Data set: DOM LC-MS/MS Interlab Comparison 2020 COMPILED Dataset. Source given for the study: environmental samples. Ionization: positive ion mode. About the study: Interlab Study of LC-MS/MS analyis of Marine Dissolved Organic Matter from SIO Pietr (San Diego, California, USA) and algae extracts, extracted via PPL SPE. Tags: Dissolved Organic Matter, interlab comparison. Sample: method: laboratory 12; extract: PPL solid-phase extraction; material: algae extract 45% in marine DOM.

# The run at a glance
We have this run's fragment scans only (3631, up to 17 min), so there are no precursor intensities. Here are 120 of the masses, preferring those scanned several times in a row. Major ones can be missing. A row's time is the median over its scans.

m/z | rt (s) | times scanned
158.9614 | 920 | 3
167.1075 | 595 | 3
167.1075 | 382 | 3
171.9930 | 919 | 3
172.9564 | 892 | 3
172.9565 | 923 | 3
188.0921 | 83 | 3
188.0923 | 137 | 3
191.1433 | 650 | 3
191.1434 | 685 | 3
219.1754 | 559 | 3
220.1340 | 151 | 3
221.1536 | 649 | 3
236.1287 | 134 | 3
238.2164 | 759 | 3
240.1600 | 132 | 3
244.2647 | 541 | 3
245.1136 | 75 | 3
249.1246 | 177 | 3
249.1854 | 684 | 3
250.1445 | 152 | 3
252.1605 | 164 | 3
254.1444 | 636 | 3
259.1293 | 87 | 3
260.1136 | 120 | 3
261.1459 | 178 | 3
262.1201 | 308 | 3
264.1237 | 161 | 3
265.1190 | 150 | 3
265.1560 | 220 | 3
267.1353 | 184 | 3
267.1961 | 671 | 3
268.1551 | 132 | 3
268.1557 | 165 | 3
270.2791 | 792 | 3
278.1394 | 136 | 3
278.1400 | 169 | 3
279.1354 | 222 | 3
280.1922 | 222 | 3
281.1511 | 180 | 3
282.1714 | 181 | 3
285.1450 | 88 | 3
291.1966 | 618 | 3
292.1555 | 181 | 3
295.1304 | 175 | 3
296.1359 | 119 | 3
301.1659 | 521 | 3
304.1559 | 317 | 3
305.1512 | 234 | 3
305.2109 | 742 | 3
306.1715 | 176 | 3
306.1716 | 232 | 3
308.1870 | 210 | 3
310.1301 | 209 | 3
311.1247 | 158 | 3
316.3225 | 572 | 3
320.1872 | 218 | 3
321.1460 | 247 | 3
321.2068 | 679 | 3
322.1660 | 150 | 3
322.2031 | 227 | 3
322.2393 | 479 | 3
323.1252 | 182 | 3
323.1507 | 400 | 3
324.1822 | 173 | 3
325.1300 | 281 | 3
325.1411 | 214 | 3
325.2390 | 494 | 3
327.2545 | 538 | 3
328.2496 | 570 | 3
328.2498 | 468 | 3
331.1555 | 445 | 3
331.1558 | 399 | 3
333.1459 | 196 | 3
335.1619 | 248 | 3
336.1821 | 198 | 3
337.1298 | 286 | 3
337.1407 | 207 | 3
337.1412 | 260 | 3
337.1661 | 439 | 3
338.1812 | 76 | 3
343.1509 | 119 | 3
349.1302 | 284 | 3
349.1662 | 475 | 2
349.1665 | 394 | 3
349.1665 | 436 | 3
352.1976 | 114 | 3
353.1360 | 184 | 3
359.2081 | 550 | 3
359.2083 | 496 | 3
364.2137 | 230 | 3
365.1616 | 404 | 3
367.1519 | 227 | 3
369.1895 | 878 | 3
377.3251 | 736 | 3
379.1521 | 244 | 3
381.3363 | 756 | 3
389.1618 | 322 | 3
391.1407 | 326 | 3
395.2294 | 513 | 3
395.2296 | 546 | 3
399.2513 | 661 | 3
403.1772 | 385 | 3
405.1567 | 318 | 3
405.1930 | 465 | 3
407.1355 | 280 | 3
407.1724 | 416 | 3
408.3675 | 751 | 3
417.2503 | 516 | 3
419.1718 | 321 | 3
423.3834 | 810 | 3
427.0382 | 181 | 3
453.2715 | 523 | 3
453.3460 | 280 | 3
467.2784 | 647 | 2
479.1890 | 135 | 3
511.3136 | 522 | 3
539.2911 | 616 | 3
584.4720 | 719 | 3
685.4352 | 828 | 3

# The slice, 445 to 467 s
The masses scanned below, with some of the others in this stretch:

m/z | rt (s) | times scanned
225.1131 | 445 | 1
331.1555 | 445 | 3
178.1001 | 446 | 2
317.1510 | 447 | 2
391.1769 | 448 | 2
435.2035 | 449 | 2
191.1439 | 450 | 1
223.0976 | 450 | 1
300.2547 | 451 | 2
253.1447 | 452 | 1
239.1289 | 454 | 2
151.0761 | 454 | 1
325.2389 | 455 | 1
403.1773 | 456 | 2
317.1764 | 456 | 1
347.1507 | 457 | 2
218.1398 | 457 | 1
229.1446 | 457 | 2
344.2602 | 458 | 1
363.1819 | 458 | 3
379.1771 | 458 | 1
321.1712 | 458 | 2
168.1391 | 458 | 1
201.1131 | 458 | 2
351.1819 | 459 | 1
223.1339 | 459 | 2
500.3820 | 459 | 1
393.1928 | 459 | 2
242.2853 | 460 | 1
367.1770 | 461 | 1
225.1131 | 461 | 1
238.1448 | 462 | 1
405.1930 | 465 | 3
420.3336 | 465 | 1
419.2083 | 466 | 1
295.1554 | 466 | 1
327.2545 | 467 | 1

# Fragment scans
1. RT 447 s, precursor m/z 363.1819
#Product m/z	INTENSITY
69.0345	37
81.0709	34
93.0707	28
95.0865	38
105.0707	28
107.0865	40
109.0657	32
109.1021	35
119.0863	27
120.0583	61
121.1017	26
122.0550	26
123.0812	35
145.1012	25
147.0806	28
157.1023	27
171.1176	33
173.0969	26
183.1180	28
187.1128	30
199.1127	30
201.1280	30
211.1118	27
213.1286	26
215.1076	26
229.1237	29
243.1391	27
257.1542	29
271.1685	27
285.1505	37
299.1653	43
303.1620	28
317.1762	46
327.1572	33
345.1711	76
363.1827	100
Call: Ion C20H27O6+, likely [M+H]+ of C20H26O6; structure open. Estimated probability 0.84.
Annotated peaks: 69.0345 C4H5O+; 81.0709 C6H9+; 93.0707 C7H9+; 95.0865 C7H11+; 105.0707 C8H9+; 107.0865 C8H11+; 109.0657 C7H9O+; 109.1021 C8H13+; 119.0863 C9H11+; 120.0583 C8H8O+•; 145.1012 C11H13+; 147.0806 C10H11O+; 157.1023 C12H13+; 171.1176 C13H15+; 173.0969 C12H13O+; 183.1180 C14H15+; 187.1128 C13H15O+; 199.1127 C14H15O+; 201.1280 C14H17O+; 211.1118 C15H15O+; 213.1286 C15H17O+; 215.1076 C14H15O2+; 229.1237 C15H17O2+; 243.1391 C16H19O2+; 257.1542 C17H21O2+; 285.1505 C18H21O3+ loss of C2H6O3; 299.1653 C19H23O3+ loss of CH2O2 + H2O; 303.1620 C18H23O4+ loss of C2H4O2; 317.1762 C19H25O4+ loss of CH2O2; 345.1711 C20H25O5+ loss of H2O; 363.1827 precursor

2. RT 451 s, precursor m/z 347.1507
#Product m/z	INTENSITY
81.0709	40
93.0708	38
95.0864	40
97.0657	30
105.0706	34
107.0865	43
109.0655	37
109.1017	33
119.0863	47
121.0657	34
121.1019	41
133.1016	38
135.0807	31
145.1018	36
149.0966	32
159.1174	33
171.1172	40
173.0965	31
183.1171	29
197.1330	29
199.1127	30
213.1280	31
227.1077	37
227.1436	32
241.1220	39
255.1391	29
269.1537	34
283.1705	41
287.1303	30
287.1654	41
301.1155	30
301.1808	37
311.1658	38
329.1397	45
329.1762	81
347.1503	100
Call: Ion formula C19H23O6+; adduct and structure open. A better scan would help confirm this. Estimated probability 0.98.
Annotated peaks: 81.0709 C6H9+; 93.0708 C7H9+; 95.0864 C7H11+; 97.0657 C6H9O+; 105.0706 C8H9+; 107.0865 C8H11+; 109.0655 C7H9O+; 109.1017 C8H13+; 119.0863 C9H11+; 121.0657 C8H9O+; 145.1018 C11H13+; 149.0966 C10H13O+; 159.1174 C12H15+; 171.1172 C13H15+; 173.0965 C12H13O+; 183.1171 C14H15+; 197.1330 C15H17+; 199.1127 C14H15O+; 213.1280 C15H17O+; 227.1077 C15H15O2+; 227.1436 C16H19O+; 255.1391 C17H19O2+ loss of C2H4O4; 269.1537 C18H21O2+ loss of CH2O4; 287.1303 C17H19O4+ loss of C2H4O2; 329.1397 C19H21O5+ loss of H2O; 347.1503 precursor

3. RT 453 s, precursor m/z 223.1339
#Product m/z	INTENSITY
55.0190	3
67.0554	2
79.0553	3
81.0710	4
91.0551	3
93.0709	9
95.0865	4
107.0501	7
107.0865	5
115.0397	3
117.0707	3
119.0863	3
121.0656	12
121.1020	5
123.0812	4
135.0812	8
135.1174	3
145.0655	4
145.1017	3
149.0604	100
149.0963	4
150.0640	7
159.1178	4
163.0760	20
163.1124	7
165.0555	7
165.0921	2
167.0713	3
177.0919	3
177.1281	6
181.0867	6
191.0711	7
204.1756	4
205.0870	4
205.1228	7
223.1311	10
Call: Ion formula C13H19O3+; adduct and structure open. Estimated probability 1.00.
Annotated peaks: 93.0709 C7H9+; 107.0501 C7H7O+; 107.0865 C8H11+; 121.0656 C8H9O+; 149.0604 C9H9O2+ loss of C4H10O; 163.0760 C10H11O2+ loss of C3H8O; 163.1124 C11H15O+ loss of C2H4O2; 165.0555 C9H9O3+ loss of C4H10; 177.1281 C12H17O+ loss of CH2O2; 181.0867 C10H13O3+ loss of C3H6; 205.1228 C13H17O2+ loss of H2O

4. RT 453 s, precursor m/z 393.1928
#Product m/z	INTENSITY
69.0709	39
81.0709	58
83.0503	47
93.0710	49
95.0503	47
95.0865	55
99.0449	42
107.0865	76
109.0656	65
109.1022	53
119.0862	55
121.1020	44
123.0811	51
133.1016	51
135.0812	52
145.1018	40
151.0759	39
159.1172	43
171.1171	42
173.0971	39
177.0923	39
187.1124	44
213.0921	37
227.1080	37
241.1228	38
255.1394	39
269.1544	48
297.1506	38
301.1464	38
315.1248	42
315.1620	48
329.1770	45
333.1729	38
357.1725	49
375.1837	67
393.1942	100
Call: Ion C21H29O7+, likely [M+H]+ of C21H28O7; structure open. Estimated probability 0.84.
Annotated peaks: 69.0709 C5H9+; 81.0709 C6H9+; 83.0503 C5H7O+; 93.0710 C7H9+; 95.0503 C6H7O+; 95.0865 C7H11+; 99.0449 C5H7O2+; 107.0865 C8H11+; 109.0656 C7H9O+; 109.1022 C8H13+; 119.0862 C9H11+; 145.1018 C11H13+; 151.0759 C9H11O2+; 159.1172 C12H15+; 171.1171 C13H15+; 173.0971 C12H13O+; 177.0923 C11H13O2+; 187.1124 C13H15O+; 213.0921 C14H13O2+; 227.1080 C15H15O2+; 241.1228 C16H17O2+; 255.1394 C17H19O2+; 269.1544 C18H21O2+; 297.1506 C19H21O3+; 301.1464 C18H21O4+ loss of C3H8O3; 315.1248 C18H19O5+; 315.1620 C19H23O4+ loss of C2H6O3; 329.1770 C20H25O4+ loss of CH2O2 + H2O; 333.1729 C19H25O5+ loss of C2H4O2; 357.1725 C21H25O5+ loss of 2 H2O; 375.1837 C21H27O6+ loss of H2O; 393.1942 precursor
Structure candidates for C21H28O7 [M+H]+, most likely first: 0.07 Nothospondin, COC1=C(C)C2CC(=O)OC3CC4C(C)C(O)C(O)C(=O)C4(C)C(C1=O)C32C; 0.06 COC1=C(C)C2CC(=O)OC3C(O)C4C(C)CC(O)C(=O)C4(C)C(C1=O)C23C; 0.87 other

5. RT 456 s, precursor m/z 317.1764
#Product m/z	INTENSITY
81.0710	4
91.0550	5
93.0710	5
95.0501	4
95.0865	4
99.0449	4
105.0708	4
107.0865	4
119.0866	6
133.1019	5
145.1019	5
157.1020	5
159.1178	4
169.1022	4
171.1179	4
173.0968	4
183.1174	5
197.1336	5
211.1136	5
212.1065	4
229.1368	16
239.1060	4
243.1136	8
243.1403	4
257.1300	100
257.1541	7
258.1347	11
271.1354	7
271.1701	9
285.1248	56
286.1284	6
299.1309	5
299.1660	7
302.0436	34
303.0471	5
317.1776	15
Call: Ion C19H25O4+, likely [M+H]+ of C19H24O4; structure open. Much of the strong signal is not assigned to this ion.

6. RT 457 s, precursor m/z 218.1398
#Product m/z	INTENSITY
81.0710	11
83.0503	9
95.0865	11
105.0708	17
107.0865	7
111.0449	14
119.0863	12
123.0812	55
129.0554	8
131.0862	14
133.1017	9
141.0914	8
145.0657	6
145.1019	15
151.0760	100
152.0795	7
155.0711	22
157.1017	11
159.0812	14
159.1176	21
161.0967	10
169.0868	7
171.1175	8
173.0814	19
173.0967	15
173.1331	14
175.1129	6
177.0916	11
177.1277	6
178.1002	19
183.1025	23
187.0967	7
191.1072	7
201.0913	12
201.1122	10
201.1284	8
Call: Ion C10H20NO4+, likely [M+NH4]+ of C10H16O4; structure open. Estimated probability 1.00.
Annotated peaks: 81.0710 C6H9+; 83.0503 C5H7O+; 95.0865 C7H11+; 105.0708 C8H9+; 107.0865 C8H11+; 111.0449 C6H7O2+; 119.0863 C9H11+; 129.0554 C6H9O3+ loss of C4H11NO; 141.0914 C8H13O2+ loss of C2H7NO2; 151.0760 C9H11O2+; 155.0711 C8H11O3+; 169.0868 C9H13O3+; 173.0814 C8H13O4+ loss of C2H7N; 183.1025 C10H15O3+ loss of H2O + NH3; 187.0967 C9H15O4+ loss of CH5N; 201.1122 C10H17O4+ loss of NH3

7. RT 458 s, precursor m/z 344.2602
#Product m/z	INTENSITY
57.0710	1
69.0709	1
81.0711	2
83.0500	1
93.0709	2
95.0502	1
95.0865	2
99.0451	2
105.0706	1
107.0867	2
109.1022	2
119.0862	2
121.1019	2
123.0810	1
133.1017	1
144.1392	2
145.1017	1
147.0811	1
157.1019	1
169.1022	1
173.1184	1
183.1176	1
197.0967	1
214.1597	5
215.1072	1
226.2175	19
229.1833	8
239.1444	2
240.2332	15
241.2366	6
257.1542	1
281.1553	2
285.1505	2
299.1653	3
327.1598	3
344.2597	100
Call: Ion C22H34NO2+, likely [M+H]+ of C22H33NO2; structure open. Estimated probability 0.71.
Annotated peaks: 57.0710 C4H9+; 69.0709 C5H9+; 81.0711 C6H9+; 83.0500 C5H7O+; 93.0709 C7H9+; 95.0502 C6H7O+; 95.0865 C7H11+; 99.0451 C5H7O2+; 105.0706 C8H9+; 107.0867 C8H11+; 109.1022 C8H13+; 119.0862 C9H11+; 144.1392 C8H18NO+; 145.1017 C11H13+; 147.0811 C10H11O+; 157.1019 C12H13+; 169.1022 C13H13+; 183.1176 C14H15+; 214.1597 C15H20N+; 215.1072 C14H15O2+; 226.2175 C14H28NO+; 229.1833 C16H23N+•; 240.2332 C15H30NO+; 257.1542 C17H21O2+ loss of C5H13N; 344.2597 precursor

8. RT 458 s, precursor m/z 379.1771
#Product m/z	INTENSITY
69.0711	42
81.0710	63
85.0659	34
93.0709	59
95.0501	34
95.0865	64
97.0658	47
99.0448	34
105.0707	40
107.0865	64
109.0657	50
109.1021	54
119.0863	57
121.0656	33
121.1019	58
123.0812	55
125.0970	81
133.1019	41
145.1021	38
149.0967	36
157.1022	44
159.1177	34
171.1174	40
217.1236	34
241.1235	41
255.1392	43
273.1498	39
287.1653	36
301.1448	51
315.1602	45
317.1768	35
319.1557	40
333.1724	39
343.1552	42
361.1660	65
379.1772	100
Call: Ion C20H27O7+, likely [M+H]+ of C20H26O7; structure open. Estimated probability 0.84.
Annotated peaks: 69.0711 C5H9+; 81.0710 C6H9+; 85.0659 C5H9O+; 93.0709 C7H9+; 95.0501 C6H7O+; 95.0865 C7H11+; 97.0658 C6H9O+; 99.0448 C5H7O2+; 105.0707 C8H9+; 107.0865 C8H11+; 109.0657 C7H9O+; 109.1021 C8H13+; 119.0863 C9H11+; 121.0656 C8H9O+; 125.0970 C8H13O+; 145.1021 C11H13+; 149.0967 C10H13O+; 157.1022 C12H13+; 159.1177 C12H15+; 171.1174 C13H15+; 217.1236 C14H17O2+; 241.1235 C16H17O2+; 255.1392 C17H19O2+; 273.1498 C17H21O3+; 287.1653 C18H23O3+ loss of C2H4O4; 301.1448 C18H21O4+ loss of C2H6O3; 315.1602 C19H23O4+ loss of CH2O2 + H2O; 317.1768 C19H25O4+ loss of CH2O3; 319.1557 C18H23O5+ loss of C2H4O2; 333.1724 C19H25O5+ loss of CH2O2; 343.1552 C20H23O5+ loss of 2 H2O; 361.1660 C20H25O6+ loss of H2O; 379.1772 precursor

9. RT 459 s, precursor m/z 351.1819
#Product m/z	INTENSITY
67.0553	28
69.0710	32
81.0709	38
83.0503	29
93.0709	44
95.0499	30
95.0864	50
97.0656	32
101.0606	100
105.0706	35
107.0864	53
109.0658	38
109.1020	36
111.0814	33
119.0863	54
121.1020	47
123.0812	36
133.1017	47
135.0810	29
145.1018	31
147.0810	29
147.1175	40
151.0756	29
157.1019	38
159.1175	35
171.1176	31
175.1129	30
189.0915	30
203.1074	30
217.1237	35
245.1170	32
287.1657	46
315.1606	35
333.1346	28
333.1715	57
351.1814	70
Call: Ion C19H27O6+, likely [M+H]+ of C19H26O6; structure open. A better scan would help confirm this. Estimated probability 0.82.
Annotated peaks: 67.0553 C5H7+; 69.0710 C5H9+; 81.0709 C6H9+; 83.0503 C5H7O+; 93.0709 C7H9+; 95.0499 C6H7O+; 95.0864 C7H11+; 97.0656 C6H9O+; 101.0606 C5H9O2+; 105.0706 C8H9+; 107.0864 C8H11+; 109.0658 C7H9O+; 109.1020 C8H13+; 111.0814 C7H11O+; 119.0863 C9H11+; 145.1018 C11H13+; 147.0810 C10H11O+; 147.1175 C11H15+; 151.0756 C9H11O2+; 157.1019 C12H13+; 159.1175 C12H15+; 171.1176 C13H15+; 175.1129 C12H15O+; 189.0915 C12H13O2+; 203.1074 C13H15O2+; 217.1237 C14H17O2+; 287.1657 C18H23O3+ loss of CH2O2 + H2O; 315.1606 C19H23O4+ loss of 2 H2O; 333.1715 C19H25O5+ loss of H2O; 351.1814 precursor

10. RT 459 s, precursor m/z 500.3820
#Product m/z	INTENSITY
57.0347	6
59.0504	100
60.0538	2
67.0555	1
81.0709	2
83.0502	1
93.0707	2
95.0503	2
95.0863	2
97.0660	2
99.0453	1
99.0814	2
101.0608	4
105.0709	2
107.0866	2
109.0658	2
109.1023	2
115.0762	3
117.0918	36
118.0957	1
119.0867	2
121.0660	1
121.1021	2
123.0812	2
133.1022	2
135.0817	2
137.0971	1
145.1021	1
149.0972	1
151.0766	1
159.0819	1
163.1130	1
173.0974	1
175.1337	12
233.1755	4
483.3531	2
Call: Tentatively PPG (8), CC(O)COC(C)COC(C)COC(C)COC(C)COC(C)COC(C)COC(C)CO (C24H50O9, [M+NH4]+). Estimated probability 0.57.
Annotated peaks: 57.0347 C3H5O+; 59.0504 C3H7O+; 117.0918 C6H13O2+; 175.1337 C9H19O3+; 233.1755 C12H25O4+
Structure candidates for C24H50O9 [M+NH4]+, most likely first: 0.57 PPG (8), CC(O)COC(C)COC(C)COC(C)COC(C)COC(C)COC(C)COC(C)CO; 0.08 CC(O)COC(C)COC(C)COC(C)COCC(C)OCC(C)OCC(C)OCC(C)O; 0.35 other

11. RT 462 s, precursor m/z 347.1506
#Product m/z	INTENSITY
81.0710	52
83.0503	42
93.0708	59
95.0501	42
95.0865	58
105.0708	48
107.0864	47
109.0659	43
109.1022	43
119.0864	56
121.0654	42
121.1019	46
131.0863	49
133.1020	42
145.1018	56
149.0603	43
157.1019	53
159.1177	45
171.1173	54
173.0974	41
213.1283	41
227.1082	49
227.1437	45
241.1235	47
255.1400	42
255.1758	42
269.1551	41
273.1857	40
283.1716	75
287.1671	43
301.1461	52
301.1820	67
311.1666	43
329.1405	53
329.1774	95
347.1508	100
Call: Ion formula C19H23O6+; adduct and structure open. Estimated probability 0.92.
Annotated peaks: 81.0710 C6H9+; 83.0503 C5H7O+; 93.0708 C7H9+; 95.0501 C6H7O+; 95.0865 C7H11+; 105.0708 C8H9+; 107.0864 C8H11+; 109.0659 C7H9O+; 109.1022 C8H13+; 119.0864 C9H11+; 121.0654 C8H9O+; 131.0863 C10H11+; 145.1018 C11H13+; 149.0603 C9H9O2+; 157.1019 C12H13+; 159.1177 C12H15+; 171.1173 C13H15+; 173.0974 C12H13O+; 213.1283 C15H17O+; 227.1082 C15H15O2+; 227.1437 C16H19O+; 241.1235 C16H17O2+; 255.1400 C17H19O2+ loss of C2H4O4; 269.1551 C18H21O2+ loss of CH2O4; 301.1461 C18H21O4+ loss of CH2O2; 329.1405 C19H21O5+ loss of H2O; 347.1508 precursor

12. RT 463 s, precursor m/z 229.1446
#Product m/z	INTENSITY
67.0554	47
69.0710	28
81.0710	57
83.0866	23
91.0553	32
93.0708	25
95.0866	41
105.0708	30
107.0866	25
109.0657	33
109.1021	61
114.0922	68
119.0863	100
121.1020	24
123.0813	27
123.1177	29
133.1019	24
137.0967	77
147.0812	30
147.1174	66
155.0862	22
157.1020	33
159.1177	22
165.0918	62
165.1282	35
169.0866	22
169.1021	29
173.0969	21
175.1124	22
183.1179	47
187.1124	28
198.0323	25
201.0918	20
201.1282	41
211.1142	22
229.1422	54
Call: Losses from the precursor: 3 H2O to 175.1124, CH2O2 + H2O to 165.1282, C6H10O4 to 83.0866. By mass alone: 123.1177 C9H15+, 109.1021 C8H13+, 109.0657 C7H9O+, 107.0866 C8H11+, 95.0866 C7H11+, 93.0708 C7H9+, 83.0866 C6H11+, 81.0710 C6H9+, 69.0710 C5H9+, 67.0554 C5H7+.

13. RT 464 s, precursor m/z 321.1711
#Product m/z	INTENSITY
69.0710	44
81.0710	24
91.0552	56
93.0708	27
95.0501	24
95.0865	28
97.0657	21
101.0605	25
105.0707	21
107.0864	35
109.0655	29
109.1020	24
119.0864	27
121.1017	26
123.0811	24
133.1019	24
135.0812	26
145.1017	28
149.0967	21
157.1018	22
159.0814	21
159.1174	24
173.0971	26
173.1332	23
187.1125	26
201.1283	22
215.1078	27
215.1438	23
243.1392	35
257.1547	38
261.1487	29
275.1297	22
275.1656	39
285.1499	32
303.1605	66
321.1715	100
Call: Ion C18H25O5+, likely [M+H]+ of C18H24O5; structure open. Estimated probability 0.90.
Annotated peaks: 69.0710 C5H9+; 81.0710 C6H9+; 91.0552 C7H7+; 93.0708 C7H9+; 95.0501 C6H7O+; 95.0865 C7H11+; 97.0657 C6H9O+; 101.0605 C5H9O2+; 105.0707 C8H9+; 107.0864 C8H11+; 109.0655 C7H9O+; 109.1020 C8H13+; 119.0864 C9H11+; 145.1017 C11H13+; 149.0967 C10H13O+; 157.1018 C12H13+; 159.0814 C11H11O+; 159.1174 C12H15+; 173.0971 C12H13O+; 173.1332 C13H17+; 187.1125 C13H15O+; 201.1283 C14H17O+; 215.1078 C14H15O2+; 215.1438 C15H19O+; 243.1392 C16H19O2+ loss of C2H6O3; 257.1547 C17H21O2+ loss of CH2O2 + H2O; 261.1487 C16H21O3+ loss of C2H4O2; 275.1297 C16H19O4+ loss of C2H6O; 275.1656 C17H23O3+ loss of CH2O2; 285.1499 C18H21O3+ loss of 2 H2O; 303.1605 C18H23O4+ loss of H2O; 321.1715 precursor

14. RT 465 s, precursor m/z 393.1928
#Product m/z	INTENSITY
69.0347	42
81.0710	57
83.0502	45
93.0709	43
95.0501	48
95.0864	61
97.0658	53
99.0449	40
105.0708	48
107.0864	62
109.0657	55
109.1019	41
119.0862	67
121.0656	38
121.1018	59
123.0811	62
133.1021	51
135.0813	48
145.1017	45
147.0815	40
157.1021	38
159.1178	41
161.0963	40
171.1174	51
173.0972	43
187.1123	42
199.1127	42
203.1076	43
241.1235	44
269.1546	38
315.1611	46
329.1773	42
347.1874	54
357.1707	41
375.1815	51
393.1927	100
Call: Ion C21H29O7+, likely [M+H]+ of C21H28O7; structure open. Estimated probability 0.79.
Annotated peaks: 69.0347 C4H5O+; 81.0710 C6H9+; 83.0502 C5H7O+; 93.0709 C7H9+; 95.0501 C6H7O+; 95.0864 C7H11+; 97.0658 C6H9O+; 99.0449 C5H7O2+; 105.0708 C8H9+; 107.0864 C8H11+; 109.0657 C7H9O+; 109.1019 C8H13+; 119.0862 C9H11+; 121.0656 C8H9O+; 145.1017 C11H13+; 147.0815 C10H11O+; 157.1021 C12H13+; 159.1178 C12H15+; 161.0963 C11H13O+; 171.1174 C13H15+; 173.0972 C12H13O+; 187.1123 C13H15O+; 199.1127 C14H15O+; 203.1076 C13H15O2+; 241.1235 C16H17O2+; 269.1546 C18H21O2+; 315.1611 C19H23O4+ loss of C2H6O3; 329.1773 C20H25O4+ loss of CH2O2 + H2O; 347.1874 C20H27O5+ loss of CH2O2; 357.1707 C21H25O5+ loss of 2 H2O; 375.1815 C21H27O6+ loss of H2O; 393.1927 precursor

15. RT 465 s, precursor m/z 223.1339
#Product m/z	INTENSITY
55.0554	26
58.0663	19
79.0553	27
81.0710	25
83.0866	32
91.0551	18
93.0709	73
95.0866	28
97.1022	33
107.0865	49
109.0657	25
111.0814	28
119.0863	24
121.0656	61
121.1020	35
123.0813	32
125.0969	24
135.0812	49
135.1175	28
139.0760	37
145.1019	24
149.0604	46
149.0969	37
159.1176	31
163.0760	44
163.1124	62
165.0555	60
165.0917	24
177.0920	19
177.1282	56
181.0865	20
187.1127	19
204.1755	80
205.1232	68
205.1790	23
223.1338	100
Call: Ion formula C13H19O3+; adduct and structure open. Estimated probability 1.00.
Annotated peaks: 55.0554 C4H7+; 79.0553 C6H7+; 81.0710 C6H9+; 83.0866 C6H11+; 91.0551 C7H7+; 93.0709 C7H9+; 95.0866 C7H11+; 97.1022 C7H13+; 107.0865 C8H11+; 109.0657 C7H9O+; 111.0814 C7H11O+; 119.0863 C9H11+; 121.0656 C8H9O+; 125.0969 C8H13O+ loss of C5H6O2; 135.1175 C10H15+ loss of C3H4O3; 139.0760 C8H11O2+ loss of C5H8O; 145.1019 C11H13+ loss of C2H6O3; 149.0604 C9H9O2+ loss of C4H10O; 149.0969 C10H13O+ loss of C3H6O2; 159.1176 C12H15+ loss of CH2O2 + H2O; 163.0760 C10H11O2+ loss of C3H8O; 163.1124 C11H15O+ loss of C2H4O2; 165.0555 C9H9O3+ loss of C4H10; 165.0917 C10H13O2+ loss of C3H6O; 177.0920 C11H13O2+ loss of C2H6O; 177.1282 C12H17O+ loss of CH2O2; 181.0865 C10H13O3+ loss of C3H6; 187.1127 C13H15O+ loss of 2 H2O; 205.1232 C13H17O2+ loss of H2O; 223.1338 precursor

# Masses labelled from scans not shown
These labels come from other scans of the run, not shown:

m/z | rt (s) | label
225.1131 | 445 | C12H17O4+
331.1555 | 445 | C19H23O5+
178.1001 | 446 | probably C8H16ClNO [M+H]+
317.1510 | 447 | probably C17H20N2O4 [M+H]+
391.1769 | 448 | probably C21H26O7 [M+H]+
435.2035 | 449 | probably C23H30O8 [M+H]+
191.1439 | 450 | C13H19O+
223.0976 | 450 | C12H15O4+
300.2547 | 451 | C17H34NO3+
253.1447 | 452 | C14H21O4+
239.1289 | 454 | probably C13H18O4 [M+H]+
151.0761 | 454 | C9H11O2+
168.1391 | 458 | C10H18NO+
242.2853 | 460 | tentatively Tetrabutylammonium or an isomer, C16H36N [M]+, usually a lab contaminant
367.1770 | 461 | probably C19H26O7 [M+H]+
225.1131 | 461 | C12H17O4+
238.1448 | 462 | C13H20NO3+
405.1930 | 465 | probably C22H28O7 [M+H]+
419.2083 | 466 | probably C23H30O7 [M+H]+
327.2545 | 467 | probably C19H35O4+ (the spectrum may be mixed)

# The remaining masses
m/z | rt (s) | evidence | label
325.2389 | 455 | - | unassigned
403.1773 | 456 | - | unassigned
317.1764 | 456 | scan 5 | probably C19H24O4 [M+H]+ (the spectrum may be mixed)
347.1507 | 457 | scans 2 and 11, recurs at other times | probably C19H23O6+ (perhaps background, or a peak's tail)
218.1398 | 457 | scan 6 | probably C10H16O4 [M+NH4]+
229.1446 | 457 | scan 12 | unassigned
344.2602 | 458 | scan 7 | probably C22H33NO2 [M+H]+
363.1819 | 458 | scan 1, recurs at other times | probably C20H26O6 [M+H]+ (perhaps background, or a peak's tail)
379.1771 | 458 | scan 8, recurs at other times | probably C20H26O7 [M+H]+ (perhaps background, or a peak's tail)
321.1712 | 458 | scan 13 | probably C18H24O5 [M+H]+
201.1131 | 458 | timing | probably [M+H]+ of the molecule that gives 218.1398 (C10H16O4)
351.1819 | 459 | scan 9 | probably C19H26O6 [M+H]+
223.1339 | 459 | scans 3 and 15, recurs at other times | C13H19O3+ (perhaps background, or a peak's tail)
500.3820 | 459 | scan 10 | tentatively PPG (8), C24H50O9 [M+NH4]+, usually a lab contaminant
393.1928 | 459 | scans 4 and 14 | probably C21H28O7 [M+H]+
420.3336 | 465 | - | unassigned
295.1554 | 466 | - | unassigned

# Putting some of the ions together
- At 457 s, 2 masses probably come from one molecule, C10H16O4: 218.1398 [M+NH4]+ and 201.1131 [M+H]+.